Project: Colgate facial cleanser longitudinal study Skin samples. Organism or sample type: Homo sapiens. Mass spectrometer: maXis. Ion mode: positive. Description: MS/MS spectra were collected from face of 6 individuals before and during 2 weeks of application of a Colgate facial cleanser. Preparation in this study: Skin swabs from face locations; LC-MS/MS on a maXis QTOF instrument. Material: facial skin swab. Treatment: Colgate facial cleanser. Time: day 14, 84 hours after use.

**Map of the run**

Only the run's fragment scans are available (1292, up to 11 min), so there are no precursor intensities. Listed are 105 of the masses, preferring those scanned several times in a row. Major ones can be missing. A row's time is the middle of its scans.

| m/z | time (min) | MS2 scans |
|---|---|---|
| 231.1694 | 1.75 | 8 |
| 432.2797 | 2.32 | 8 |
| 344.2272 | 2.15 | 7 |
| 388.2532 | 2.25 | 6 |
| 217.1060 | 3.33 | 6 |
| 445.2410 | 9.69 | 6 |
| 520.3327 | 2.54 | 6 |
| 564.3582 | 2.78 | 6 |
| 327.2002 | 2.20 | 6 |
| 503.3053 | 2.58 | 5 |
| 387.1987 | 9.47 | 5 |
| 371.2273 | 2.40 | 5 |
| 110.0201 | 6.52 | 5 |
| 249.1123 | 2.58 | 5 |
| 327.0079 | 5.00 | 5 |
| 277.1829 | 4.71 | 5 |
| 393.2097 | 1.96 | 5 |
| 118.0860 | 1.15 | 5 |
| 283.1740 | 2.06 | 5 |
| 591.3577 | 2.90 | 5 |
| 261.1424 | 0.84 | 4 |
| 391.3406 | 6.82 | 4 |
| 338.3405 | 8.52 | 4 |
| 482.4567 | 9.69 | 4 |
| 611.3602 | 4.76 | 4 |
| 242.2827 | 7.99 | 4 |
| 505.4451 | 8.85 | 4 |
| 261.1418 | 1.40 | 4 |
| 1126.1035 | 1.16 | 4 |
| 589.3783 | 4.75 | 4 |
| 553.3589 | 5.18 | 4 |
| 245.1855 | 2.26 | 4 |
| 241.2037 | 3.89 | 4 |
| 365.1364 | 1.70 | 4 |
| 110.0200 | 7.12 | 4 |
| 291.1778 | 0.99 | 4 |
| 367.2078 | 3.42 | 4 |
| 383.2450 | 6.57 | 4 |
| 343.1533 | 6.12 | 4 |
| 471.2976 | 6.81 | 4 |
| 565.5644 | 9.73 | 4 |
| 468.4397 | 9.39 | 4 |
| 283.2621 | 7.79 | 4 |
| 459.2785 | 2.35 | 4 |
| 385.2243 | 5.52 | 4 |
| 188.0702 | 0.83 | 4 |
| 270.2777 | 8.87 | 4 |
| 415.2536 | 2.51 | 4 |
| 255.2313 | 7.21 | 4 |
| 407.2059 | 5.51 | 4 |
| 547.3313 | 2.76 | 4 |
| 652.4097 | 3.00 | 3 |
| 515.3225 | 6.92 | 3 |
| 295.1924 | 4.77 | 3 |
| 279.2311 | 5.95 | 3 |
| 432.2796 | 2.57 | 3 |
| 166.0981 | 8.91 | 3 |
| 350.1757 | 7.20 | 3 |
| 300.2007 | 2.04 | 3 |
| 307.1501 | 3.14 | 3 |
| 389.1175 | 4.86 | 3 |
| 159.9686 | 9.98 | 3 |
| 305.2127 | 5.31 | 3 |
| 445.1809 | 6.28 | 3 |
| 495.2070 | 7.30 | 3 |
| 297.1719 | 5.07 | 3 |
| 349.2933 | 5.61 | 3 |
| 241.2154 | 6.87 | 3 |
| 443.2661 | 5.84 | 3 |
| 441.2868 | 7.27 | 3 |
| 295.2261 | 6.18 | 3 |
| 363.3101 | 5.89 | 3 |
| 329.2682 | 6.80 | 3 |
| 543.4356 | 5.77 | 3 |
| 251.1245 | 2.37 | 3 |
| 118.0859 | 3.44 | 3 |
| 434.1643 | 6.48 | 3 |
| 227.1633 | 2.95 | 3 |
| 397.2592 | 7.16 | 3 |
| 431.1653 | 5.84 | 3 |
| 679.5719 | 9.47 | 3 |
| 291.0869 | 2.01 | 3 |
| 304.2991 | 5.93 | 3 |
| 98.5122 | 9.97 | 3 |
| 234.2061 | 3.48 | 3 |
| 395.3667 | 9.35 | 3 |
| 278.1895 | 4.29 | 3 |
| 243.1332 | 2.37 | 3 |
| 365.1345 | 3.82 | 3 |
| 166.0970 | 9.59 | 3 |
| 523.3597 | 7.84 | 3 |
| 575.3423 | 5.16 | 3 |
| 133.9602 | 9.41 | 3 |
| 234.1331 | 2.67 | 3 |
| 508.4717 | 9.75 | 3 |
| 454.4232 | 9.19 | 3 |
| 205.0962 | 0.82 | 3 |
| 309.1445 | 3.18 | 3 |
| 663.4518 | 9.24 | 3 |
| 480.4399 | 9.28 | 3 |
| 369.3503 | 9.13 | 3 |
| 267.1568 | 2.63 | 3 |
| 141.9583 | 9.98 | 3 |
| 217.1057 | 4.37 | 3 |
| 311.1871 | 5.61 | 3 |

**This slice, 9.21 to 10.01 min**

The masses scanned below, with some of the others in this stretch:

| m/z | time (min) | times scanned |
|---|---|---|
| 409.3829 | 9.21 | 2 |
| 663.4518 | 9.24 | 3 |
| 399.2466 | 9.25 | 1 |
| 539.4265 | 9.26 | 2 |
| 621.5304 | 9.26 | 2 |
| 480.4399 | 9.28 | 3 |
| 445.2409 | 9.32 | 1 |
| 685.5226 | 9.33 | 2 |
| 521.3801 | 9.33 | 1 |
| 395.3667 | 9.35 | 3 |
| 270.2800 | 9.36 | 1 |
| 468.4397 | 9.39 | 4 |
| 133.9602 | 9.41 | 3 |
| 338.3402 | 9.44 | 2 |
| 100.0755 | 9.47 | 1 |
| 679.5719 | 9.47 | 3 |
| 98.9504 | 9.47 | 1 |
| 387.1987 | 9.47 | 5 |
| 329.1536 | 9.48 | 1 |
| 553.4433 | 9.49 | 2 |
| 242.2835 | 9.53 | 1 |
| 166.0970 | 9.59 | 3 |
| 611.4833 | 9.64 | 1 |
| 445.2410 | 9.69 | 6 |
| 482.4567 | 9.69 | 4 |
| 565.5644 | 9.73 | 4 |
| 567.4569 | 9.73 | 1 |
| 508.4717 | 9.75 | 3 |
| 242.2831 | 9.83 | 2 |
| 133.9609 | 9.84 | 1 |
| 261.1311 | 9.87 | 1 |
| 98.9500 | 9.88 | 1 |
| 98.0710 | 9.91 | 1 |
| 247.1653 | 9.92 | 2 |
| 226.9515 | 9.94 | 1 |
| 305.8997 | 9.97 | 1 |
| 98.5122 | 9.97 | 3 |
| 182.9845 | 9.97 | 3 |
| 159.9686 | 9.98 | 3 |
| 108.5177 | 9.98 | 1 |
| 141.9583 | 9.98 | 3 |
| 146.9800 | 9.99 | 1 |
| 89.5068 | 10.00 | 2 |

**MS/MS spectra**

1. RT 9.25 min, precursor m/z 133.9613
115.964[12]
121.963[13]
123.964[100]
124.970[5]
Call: Likely inorganic or metal-containing ion. This scan alone may not settle the call.

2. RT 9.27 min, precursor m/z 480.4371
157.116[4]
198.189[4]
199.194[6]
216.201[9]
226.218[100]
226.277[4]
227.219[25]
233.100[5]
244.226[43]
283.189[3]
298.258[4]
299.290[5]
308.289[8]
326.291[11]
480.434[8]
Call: Ion formula probably C30H58NO3+. This scan alone may not settle the call.
Annotated peaks: 226.218 = C14H28NO+; 244.226 = C14H30NO2+

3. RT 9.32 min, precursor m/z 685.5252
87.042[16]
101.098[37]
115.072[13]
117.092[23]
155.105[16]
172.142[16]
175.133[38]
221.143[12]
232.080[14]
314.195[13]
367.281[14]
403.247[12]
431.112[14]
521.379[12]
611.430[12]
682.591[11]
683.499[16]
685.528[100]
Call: By mass alone: 117.092 C6H13O2+.

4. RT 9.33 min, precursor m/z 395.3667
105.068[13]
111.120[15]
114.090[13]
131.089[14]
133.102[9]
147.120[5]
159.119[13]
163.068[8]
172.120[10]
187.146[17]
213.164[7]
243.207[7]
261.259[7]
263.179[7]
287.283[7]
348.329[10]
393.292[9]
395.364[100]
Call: Ion formula probably C29H47+. This scan alone may not settle the call.

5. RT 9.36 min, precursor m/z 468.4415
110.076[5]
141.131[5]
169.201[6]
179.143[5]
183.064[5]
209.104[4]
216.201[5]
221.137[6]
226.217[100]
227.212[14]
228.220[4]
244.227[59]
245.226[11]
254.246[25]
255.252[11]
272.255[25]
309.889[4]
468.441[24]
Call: Ion C29H58NO3+, likely [M+H]+ of C29H57NO3; structure open. This scan alone may not settle the call.
Annotated peaks: 179.143 = C12H19O+; 226.217 = C14H28NO+; 244.227 = C14H30NO2+; 245.226 = C18H29+; 254.246 = C16H32NO+; 468.441 = precursor

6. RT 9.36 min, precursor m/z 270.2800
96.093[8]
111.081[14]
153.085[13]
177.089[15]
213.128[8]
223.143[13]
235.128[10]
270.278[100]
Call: Ion formula probably C17H36NO+. This scan alone may not settle the call.

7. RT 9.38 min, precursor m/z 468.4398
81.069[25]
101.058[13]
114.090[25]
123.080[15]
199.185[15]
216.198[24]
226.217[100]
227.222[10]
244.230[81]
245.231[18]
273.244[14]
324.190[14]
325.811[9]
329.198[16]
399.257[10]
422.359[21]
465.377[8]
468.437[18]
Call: Ion formula probably C29H58NO3+.

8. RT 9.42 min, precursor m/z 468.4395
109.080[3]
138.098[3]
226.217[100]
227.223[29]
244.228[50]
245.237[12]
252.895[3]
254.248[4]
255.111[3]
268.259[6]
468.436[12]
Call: Ion formula probably C29H58NO3+. This scan alone may not settle the call.
Annotated peaks: 226.217 = C14H28NO+; 244.228 = C14H30NO2+; 468.436 = precursor

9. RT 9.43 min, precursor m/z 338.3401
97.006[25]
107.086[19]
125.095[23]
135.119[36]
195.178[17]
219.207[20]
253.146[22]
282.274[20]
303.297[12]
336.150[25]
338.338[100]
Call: Composition C22H44NO+; not identified further. This scan alone may not settle the call.

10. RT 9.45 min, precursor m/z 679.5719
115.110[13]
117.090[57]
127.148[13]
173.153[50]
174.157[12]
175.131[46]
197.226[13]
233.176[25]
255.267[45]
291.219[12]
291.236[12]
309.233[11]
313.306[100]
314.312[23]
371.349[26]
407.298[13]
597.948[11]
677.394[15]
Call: By mass alone: 127.148 C9H19+.

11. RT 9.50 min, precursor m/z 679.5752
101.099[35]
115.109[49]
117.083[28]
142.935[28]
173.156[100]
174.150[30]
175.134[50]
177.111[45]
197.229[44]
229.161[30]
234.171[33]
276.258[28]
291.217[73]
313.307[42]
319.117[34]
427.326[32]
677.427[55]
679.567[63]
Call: No confident match or formula.

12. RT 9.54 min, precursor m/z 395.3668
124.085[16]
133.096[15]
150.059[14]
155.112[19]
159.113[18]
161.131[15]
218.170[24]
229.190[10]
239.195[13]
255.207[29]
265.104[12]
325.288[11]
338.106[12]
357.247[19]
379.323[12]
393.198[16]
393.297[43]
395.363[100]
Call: Ion formula probably C29H47+. This scan alone may not settle the call. Some main peaks are unassigned, so the spectrum may be mixed.

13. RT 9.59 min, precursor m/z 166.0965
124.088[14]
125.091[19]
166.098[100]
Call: Ion formula probably C8H12N3O+. This scan alone may not settle the call.

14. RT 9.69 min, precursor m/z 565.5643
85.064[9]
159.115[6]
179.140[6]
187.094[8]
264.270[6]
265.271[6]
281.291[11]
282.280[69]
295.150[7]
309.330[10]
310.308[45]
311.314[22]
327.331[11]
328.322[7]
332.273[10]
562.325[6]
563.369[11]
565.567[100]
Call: Ion formula probably C36H73N2O2+.
Candidates for C36H72N2O2 [M+H]+, with the chance of each: 21% N-[2-(hexadecanoylamino)ethyl]octadecanamide, CCCCCCCCCCCCCCCCCC(=O)NCCNC(=O)CCCCCCCCCCCCCCC; 9% N-[4-(hexadecanoylamino)butyl]hexadecanamide, CCCCCCCCCCCCCCCC(=O)NCCCCNC(=O)CCCCCCCCCCCCCCC; 70% other
Annotated peaks: 85.064 = C5H9O+; 264.270 = C18H34N+; 282.280 = C18H36NO+; 310.308 = C20H40NO+; 328.322 = C20H42NO2+; 565.567 = precursor

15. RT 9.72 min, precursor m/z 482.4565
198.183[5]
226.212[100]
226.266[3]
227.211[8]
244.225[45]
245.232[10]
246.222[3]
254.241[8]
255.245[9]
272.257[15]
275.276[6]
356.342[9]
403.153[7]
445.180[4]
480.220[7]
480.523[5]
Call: Composition C30H60NO3+; not identified further. This scan alone may not settle the call. Some main peaks are unassigned, so the spectrum may be mixed.

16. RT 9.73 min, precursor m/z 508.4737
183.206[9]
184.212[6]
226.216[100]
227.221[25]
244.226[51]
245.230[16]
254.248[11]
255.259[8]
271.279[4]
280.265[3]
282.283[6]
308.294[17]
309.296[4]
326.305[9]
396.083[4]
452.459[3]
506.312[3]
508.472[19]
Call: Likely the lipid Cer 32:2;O2 (C32H61NO3, [M+H]+).
Annotated peaks: 226.216 = C14H28NO+; 244.226 = C14H30NO2+; 254.248 = C16H32NO+; 308.294 = C20H38NO+; 326.305 = C20H40NO2+ loss of C12H22O; 508.472 = precursor

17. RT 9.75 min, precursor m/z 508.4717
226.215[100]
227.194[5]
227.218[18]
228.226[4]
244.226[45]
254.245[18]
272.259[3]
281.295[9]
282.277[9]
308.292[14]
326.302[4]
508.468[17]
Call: Likely the lipid Cer 32:2;O2 (C32H61NO3, [M+H]+).
Annotated peaks: 226.215 = C14H28NO+; 244.226 = C14H30NO2+; 282.277 = C18H36NO+; 308.292 = C20H38NO+; 326.302 = C20H40NO2+ loss of C12H22O; 508.468 = precursor

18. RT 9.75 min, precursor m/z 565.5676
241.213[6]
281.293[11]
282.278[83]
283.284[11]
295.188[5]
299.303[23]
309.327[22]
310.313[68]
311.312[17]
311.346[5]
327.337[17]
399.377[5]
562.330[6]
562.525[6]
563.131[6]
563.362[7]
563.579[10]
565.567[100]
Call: [M+H]+ of C36H72N2O2; probably N-[2-(hexadecanoylamino)ethyl]octadecanamide, CCCCCCCCCCCCCCCCCC(=O)NCCNC(=O)CCCCCCCCCCCCCCC or a near isomer. Likely class: Fatty Acyls. This scan alone may not settle the call.
Annotated peaks: 281.293 = C18H37N2+; 282.278 = C18H36NO+; 299.303 = C18H39N2O+; 309.327 = C20H41N2+; 327.337 = C20H43N2O+; 565.567 = precursor

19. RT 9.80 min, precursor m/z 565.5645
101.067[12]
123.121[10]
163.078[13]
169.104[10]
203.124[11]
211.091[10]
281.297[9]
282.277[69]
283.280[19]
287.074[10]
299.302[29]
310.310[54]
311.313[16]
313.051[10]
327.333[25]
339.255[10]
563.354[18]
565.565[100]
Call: Composition C36H73N2O2+; not identified further. This scan alone may not settle the call.

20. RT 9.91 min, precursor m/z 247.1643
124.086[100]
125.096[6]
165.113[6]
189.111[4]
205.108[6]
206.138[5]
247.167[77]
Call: Ion formula probably C12H19N6+.
Annotated peaks: 124.086 = C6H10N3+ loss of C6H9N3; 165.113 = C8H13N4+ loss of C4H6N2; 206.138 = C10H16N5+ loss of C2H3N; 247.167 = precursor

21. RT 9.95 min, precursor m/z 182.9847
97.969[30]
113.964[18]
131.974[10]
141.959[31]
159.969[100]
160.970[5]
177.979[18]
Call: Likely inorganic or metal-containing ion.

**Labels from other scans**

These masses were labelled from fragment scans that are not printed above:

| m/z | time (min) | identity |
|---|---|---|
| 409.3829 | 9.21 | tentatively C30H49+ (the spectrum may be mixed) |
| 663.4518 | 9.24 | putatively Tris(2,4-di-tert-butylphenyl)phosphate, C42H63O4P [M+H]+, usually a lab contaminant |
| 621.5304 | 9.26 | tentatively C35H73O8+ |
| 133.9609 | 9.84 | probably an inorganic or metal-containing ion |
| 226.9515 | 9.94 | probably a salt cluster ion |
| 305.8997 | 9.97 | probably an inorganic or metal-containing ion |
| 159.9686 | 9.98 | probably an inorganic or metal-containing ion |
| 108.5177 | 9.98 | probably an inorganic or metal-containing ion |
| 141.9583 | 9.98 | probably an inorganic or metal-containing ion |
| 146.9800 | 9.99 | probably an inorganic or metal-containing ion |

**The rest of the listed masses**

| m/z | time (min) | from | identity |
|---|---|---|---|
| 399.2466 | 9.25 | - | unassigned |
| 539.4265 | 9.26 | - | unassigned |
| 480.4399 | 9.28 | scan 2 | tentatively C30H58NO3+ |
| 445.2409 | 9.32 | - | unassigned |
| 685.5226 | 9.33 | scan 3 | unassigned |
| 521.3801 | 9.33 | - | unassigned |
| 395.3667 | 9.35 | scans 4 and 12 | tentatively C29H47+ |
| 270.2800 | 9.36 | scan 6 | tentatively C17H36NO+ |
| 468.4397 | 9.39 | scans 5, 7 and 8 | probably C29H57NO3 [M+H]+ |
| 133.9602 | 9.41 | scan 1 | probably an inorganic or metal-containing ion |
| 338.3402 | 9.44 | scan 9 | probably C22H44NO+ |
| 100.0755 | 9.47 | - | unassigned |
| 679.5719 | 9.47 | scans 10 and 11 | unassigned |
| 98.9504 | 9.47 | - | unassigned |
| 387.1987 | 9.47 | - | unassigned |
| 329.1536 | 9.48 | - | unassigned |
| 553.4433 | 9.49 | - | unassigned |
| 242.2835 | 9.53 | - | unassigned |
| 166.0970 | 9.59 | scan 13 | tentatively C8H12N3O+ |
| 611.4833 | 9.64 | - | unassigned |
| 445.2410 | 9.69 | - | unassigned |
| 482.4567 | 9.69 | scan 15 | probably C30H60NO3+ (the spectrum may be mixed) |
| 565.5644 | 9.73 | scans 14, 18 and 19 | likely N-[2-(hexadecanoylamino)ethyl]octadecanamide or an isomer, C36H72N2O2 [M+H]+, usually a lab contaminant |
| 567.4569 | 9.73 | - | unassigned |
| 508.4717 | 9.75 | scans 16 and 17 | likely Cer 32:2;O2, C32H61NO3 [M+H]+ |
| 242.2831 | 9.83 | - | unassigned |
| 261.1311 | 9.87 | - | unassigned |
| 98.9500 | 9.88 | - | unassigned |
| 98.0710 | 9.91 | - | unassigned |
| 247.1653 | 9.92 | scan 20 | tentatively C12H19N6+ |
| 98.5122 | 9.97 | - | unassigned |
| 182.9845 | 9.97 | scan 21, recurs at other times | probably an inorganic or metal-containing ion (perhaps background, or a peak's tail) |
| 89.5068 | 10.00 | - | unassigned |